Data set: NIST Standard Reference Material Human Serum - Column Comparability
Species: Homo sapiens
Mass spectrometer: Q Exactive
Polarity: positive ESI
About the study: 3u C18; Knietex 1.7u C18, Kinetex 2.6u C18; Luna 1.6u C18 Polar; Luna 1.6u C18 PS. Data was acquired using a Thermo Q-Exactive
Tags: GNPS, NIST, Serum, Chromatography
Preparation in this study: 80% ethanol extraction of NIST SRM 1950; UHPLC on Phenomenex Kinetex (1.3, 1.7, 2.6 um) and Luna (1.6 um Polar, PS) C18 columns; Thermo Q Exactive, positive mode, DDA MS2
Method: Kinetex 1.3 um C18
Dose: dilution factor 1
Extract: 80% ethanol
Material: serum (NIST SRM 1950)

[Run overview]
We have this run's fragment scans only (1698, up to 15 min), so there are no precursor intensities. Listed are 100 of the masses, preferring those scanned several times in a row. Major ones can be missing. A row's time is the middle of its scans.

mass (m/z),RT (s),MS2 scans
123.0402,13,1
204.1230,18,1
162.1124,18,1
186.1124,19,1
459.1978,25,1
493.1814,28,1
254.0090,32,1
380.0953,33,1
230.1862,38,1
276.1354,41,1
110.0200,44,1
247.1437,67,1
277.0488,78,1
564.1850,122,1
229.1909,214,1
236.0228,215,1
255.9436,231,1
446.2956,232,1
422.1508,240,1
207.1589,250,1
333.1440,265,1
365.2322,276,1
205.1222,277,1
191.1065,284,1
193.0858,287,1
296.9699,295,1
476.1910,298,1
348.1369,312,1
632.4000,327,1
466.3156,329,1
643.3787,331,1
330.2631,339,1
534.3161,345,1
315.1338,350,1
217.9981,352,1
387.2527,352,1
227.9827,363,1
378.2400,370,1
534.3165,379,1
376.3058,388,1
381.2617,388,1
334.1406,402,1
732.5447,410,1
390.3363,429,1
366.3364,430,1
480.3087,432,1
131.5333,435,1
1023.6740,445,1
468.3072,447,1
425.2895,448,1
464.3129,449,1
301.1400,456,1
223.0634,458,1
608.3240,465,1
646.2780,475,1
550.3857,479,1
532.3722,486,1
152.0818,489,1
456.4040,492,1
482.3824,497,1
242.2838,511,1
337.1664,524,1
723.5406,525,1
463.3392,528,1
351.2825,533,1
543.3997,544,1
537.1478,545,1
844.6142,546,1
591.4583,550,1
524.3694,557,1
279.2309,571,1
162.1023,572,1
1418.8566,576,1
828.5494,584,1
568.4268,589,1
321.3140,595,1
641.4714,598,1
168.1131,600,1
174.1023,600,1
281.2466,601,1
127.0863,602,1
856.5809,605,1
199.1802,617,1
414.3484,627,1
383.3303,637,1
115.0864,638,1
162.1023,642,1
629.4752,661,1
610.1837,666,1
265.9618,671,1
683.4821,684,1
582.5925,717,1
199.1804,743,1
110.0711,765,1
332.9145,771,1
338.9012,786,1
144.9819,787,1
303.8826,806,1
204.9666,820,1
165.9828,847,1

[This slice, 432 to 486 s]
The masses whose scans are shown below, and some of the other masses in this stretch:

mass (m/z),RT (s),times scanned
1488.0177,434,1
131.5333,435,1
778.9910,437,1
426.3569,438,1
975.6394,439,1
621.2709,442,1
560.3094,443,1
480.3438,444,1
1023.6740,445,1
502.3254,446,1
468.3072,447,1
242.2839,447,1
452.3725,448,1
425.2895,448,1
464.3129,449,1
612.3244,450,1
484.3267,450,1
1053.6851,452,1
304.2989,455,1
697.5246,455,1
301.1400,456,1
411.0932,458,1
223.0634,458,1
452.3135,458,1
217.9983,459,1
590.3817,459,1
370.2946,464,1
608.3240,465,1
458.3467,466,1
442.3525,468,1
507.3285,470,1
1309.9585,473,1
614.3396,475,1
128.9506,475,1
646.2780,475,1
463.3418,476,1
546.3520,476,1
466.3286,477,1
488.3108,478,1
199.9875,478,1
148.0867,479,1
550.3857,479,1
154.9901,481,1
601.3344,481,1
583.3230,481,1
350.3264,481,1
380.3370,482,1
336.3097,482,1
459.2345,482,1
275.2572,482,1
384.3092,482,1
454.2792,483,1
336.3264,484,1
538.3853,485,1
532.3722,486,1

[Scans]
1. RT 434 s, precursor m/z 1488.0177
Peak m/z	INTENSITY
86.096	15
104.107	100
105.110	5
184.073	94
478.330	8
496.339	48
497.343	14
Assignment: Low-mass fragments fit 104.107 C5H14NO+, 86.096 C5H12N+. Commonly read as 104.107 (choline), though other structures fit. Formula: undetermined. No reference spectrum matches.

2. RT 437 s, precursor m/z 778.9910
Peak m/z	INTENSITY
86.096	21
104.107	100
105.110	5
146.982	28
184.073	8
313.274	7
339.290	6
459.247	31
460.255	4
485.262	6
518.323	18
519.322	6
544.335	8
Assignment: Low-mass fragments fit 104.107 C5H14NO+, 86.096 C5H12N+. Commonly read as 104.107 (choline), though other structures fit. Formula: undetermined. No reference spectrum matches.

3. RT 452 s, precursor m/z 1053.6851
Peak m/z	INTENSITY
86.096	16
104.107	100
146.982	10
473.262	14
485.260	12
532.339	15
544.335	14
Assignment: Low-mass fragments fit 104.107 C5H14NO+, 86.096 C5H12N+. Commonly read as 104.107 (choline), though other structures fit. Formula: undetermined. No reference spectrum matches.

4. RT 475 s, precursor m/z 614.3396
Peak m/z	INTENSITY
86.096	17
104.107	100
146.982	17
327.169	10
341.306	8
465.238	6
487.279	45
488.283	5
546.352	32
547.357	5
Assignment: Low-mass fragments fit 104.107 C5H14NO+, 86.096 C5H12N+. Commonly read as 104.107 (choline), though other structures fit. Formula: undetermined. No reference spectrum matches.

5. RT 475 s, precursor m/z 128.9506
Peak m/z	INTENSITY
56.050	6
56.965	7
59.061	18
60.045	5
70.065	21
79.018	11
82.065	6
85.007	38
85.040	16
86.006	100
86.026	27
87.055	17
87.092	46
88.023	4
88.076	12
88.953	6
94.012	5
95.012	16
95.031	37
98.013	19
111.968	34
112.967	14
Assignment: Formula: undetermined. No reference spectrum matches.

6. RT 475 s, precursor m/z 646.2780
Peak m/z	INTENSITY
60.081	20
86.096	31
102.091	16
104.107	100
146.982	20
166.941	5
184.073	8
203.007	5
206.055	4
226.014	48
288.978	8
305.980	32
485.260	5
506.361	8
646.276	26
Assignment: Low-mass fragments fit 104.107 C5H14NO+, 102.091 C5H12NO+, 86.096 C5H12N+, 60.081 C3H10N+. Commonly read as 104.107 (choline), though other structures fit. Formula: undetermined. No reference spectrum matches.

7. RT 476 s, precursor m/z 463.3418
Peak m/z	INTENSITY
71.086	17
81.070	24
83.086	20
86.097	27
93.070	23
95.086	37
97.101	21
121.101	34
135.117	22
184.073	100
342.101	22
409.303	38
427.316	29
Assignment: Low-mass fragments fit 135.117 C10H15+, 121.101 C9H13+, 97.101 C7H13+, 95.086 C7H11+, 93.070 C7H9+, 86.097 C5H12N+, 83.086 C6H11+, 81.070 C6H9+, 71.086 C5H11+. Formula: undetermined. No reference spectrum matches.

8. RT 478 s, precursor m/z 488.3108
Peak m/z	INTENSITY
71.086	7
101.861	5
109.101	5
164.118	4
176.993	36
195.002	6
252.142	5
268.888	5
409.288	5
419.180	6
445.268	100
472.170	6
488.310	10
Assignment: Best ion formula, uncertain: C23H48NNaO6P+. Confidence 0.76.
Peak assignments:
71.086 C5H11+
109.101 C8H13+
176.993 C3H7NaO5P+
445.268 C21H43NaO6P+ loss of C2H5N
488.310 C23H48NNaO6P+ (precursor)

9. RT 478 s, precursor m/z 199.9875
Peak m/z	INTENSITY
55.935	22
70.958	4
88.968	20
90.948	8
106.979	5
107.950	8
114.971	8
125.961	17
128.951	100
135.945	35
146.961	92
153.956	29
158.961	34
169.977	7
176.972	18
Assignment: Reads as inorganic or metal-containing ion. Confidence 0.80.

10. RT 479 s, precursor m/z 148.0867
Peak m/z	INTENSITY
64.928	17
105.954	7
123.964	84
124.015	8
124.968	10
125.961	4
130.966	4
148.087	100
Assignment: Best ion formula, uncertain: C8H10N3+. A better scan would help confirm this. Some main peaks are unassigned, so the spectrum may be mixed.

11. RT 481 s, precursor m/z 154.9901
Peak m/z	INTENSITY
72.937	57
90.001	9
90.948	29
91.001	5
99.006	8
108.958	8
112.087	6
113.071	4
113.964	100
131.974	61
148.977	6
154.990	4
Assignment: Reads as inorganic or metal-containing ion. Confidence 0.80.

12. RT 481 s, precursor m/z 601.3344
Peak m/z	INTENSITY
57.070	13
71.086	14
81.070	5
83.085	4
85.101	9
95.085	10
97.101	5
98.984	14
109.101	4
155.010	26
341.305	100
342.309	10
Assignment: Tentatively the lipid LPI 18:0 (C27H53O12P, [M+H]+). Confidence 0.62.
Peak assignments:
57.070 C4H9+
71.086 C5H11+
81.070 C6H9+
83.085 C6H11+
85.101 C6H13+
95.085 C7H11+
97.101 C7H13+
98.984 H4O4P+
109.101 C8H13+
155.010 C3H8O5P+
341.305 C21H41O3+

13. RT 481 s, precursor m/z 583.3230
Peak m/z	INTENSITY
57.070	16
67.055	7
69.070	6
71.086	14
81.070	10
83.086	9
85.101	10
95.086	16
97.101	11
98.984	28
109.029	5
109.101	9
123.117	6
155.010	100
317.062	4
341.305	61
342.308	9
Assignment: Appears at about the same time as scan 12, and the two masses fit one molecule, C27H53O12P, as [M+H]+ there and [M+H-H2O]+ here. Tentatively the lipid LPI 18:0 (C27H53O12P, [M+H-H2O]+). Confidence 0.53.
Peak assignments:
57.070 C4H9+
67.055 C5H7+
69.070 C5H9+
71.086 C5H11+
81.070 C6H9+
83.086 C6H11+
85.101 C6H13+
95.086 C7H11+
97.101 C7H13+
98.984 H4O4P+
109.029 C6H5O2+
109.101 C8H13+
123.117 C9H15+
155.010 C3H8O5P+
317.062 C9H18O10P+
341.305 C21H41O3+

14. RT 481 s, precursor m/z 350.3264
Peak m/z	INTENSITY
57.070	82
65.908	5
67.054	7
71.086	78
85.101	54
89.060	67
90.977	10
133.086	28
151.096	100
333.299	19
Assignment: Tentatively 2-[2-(2-tridecoxyethoxy)ethoxy]ethanol, CCCCCCCCCCCCCOCCOCCOCCO or a related isomer (C19H40O4, [M+NH4]+). Confidence 0.58. Class: Organooxygen compounds.
Peak assignments:
57.070 C4H9+
67.054 C5H7+
71.086 C5H11+
85.101 C6H13+
151.096 C6H15O4+
333.299 C19H41O4+ loss of NH3

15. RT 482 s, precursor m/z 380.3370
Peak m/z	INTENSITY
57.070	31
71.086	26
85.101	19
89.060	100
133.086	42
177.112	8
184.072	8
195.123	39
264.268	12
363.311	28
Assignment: [M+NH4]+ of C20H42O5; probably 3,6,9,12-Tetraoxatetracosan-1-ol, CCCCCCCCCCCCOCCOCCOCCOCCO or a near isomer. Confidence 0.79.
Peak assignments:
57.070 C4H9+
71.086 C5H11+
85.101 C6H13+
195.123 C8H19O5+
264.268 C18H34N+
363.311 C20H43O5+ loss of NH3

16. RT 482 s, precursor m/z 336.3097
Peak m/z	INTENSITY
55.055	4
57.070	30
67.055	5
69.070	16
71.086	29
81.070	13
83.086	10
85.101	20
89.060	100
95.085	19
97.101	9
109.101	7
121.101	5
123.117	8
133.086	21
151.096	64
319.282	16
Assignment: [M+NH4]+ of C18H38O4; probably Triethylene Glycol Monododecyl Ether, CCCCCCCCCCCCOCCOCCOCCO or a near isomer. Confidence 0.77.
Peak assignments:
55.055 C4H7+
57.070 C4H9+
67.055 C5H7+
69.070 C5H9+
71.086 C5H11+
81.070 C6H9+
83.086 C6H11+
85.101 C6H13+
95.085 C7H11+
97.101 C7H13+
109.101 C8H13+
121.101 C9H13+
123.117 C9H15+
151.096 C6H15O4+

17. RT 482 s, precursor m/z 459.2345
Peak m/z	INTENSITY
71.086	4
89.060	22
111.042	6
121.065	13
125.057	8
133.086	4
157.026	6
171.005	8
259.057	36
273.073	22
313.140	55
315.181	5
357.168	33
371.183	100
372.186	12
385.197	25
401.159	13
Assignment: Best ion formula, uncertain: C24H36NaO7+. Confidence 0.66.
Peak assignments:
71.086 C5H11+
111.042 C4H8NaO2+
121.065 C8H9O+
125.057 C5H10NaO2+
157.026 C8H6NaO2+
259.057 C12H12NaO5+
273.073 C13H14NaO5+
313.140 C17H22NaO4+
315.181 C16H27O6+
371.183 C20H28NaO5+ loss of C4H8O2
385.197 C21H30NaO5+ loss of C3H6O2

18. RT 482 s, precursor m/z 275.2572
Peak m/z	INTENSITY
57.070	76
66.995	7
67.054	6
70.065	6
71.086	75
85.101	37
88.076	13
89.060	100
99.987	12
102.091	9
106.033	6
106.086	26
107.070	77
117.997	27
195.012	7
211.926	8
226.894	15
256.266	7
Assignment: Tentatively 2-(2-dodecoxyethoxy)ethanol, CCCCCCCCCCCCOCCOCCO or a related isomer (C16H34O3, [M+H]+). Confidence 0.68.
Peak assignments:
57.070 C4H9+
67.054 C5H7+
71.086 C5H11+
85.101 C6H13+
107.070 C4H11O3+

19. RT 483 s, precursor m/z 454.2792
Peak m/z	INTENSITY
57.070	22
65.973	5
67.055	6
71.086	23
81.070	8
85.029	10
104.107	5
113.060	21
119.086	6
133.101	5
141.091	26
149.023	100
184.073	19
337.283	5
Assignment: Formula candidates: C24H40NO7+, score 0.85. Assuming C24H40NO7+: fragment formulas: 149.023 C8H5O3+, 141.091 C8H13O2+, 133.101 C10H13+, 119.086 C9H11+, 113.060 C6H9O2+, 85.029 C4H5O2+, 81.070 C6H9+, 71.086 C5H11+, 67.055 C5H7+, 57.070 C4H9+. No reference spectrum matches.

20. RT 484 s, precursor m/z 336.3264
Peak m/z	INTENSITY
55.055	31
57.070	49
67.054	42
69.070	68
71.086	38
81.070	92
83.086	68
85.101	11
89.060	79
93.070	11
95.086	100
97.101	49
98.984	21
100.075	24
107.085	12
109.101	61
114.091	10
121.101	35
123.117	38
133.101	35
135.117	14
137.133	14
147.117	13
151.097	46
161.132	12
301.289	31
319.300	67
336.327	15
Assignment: Tentatively the lipid FA 22:2 amide (C22H41NO, [M+H]+). Confidence 0.90.
Peak assignments:
55.055 C4H7+
57.070 C4H9+
67.054 C5H7+
69.070 C5H9+
71.086 C5H11+
81.070 C6H9+
83.086 C6H11+
85.101 C6H13+
93.070 C7H9+
95.086 C7H11+
97.101 C7H13+
100.075 C5H10NO+
107.085 C8H11+
109.101 C8H13+
114.091 C6H12NO+
121.101 C9H13+
123.117 C9H15+
133.101 C10H13+
135.117 C10H15+
137.133 C10H17+
147.117 C11H15+
161.132 C12H17+
301.289 C22H37+ loss of H2O + NH3
319.300 C22H39O+ loss of NH3
336.327 C22H42NO+ (precursor)

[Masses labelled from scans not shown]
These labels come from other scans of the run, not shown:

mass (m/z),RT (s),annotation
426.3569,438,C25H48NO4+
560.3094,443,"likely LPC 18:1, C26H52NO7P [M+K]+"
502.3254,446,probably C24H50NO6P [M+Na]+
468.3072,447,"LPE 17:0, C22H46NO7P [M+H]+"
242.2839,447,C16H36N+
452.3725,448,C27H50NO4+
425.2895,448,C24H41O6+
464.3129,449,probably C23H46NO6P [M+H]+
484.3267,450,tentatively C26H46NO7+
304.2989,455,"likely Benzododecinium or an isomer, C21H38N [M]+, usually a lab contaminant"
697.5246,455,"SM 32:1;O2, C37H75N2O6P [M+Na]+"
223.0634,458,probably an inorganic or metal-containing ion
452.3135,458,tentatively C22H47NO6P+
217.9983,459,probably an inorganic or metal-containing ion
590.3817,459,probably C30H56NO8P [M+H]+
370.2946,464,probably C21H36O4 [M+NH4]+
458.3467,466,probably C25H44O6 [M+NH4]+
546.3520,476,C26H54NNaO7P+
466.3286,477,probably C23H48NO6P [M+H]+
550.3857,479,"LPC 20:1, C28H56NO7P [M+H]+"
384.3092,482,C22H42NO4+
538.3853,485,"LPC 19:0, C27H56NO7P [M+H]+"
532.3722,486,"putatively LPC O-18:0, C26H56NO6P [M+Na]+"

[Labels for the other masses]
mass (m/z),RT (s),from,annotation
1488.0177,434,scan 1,unlabelled
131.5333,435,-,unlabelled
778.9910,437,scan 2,unlabelled
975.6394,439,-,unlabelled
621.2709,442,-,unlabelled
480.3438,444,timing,probably [M+H]+ of the molecule that gives 502.3254 (C24H50NO6P)
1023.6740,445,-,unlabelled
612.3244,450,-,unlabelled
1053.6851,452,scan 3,unlabelled
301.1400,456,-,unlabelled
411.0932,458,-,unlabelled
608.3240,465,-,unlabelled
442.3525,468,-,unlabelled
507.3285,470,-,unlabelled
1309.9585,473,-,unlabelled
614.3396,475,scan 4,unlabelled
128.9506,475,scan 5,unlabelled
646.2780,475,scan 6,unlabelled
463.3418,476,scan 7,unlabelled
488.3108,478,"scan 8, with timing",probably [M+Na]+ of the molecule that gives 466.3286 (C23H48NO6P)
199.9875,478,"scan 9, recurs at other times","probably an inorganic or metal-containing ion (perhaps background, or a peak's tail)"
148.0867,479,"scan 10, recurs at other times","tentatively C8H10N3+ (the spectrum may be mixed) (perhaps background, or a peak's tail)"
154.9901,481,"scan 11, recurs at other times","probably an inorganic or metal-containing ion (perhaps background, or a peak's tail)"
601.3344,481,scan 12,"tentatively LPI 18:0, C27H53O12P [M+H]+"
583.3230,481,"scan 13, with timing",probably [M+H-H2O]+ of the molecule that gives 601.3344 (tentatively LPI 18:0)
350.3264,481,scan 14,"tentatively 2-[2-(2-tridecoxyethoxy)ethoxy]ethanol or an isomer, C19H40O4 [M+NH4]+, usually a lab contaminant"
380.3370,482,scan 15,"likely 3,6,9,12-Tetraoxatetracosan-1-ol or an isomer, C20H42O5 [M+NH4]+, usually a lab contaminant"
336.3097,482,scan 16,"likely Triethylene Glycol Monododecyl Ether or an isomer, C18H38O4 [M+NH4]+, usually a lab contaminant"
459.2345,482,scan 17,tentatively C24H36NaO7+
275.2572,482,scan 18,"tentatively 2-(2-dodecoxyethoxy)ethanol or an isomer, C16H34O3 [M+H]+, usually a lab contaminant"
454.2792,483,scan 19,unlabelled
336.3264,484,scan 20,"tentatively FA 22:2 amide, C22H41NO [M+H]+, usually a lab contaminant"

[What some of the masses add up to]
- At 446 s, 2 masses probably come from one molecule, C24H50NO6P: 502.3254 [M+Na]+ and 480.3438 [M+H]+.
- At 477 s, 2 masses probably come from one molecule, C23H48NO6P: 466.3286 [M+H]+ and 488.3108 [M+Na]+.
- At 481 s, 2 masses probably come from one molecule, tentatively LPI 18:0 (C27H53O12P): 601.3344 [M+H]+ and 583.3230 [M+H-H2O]+.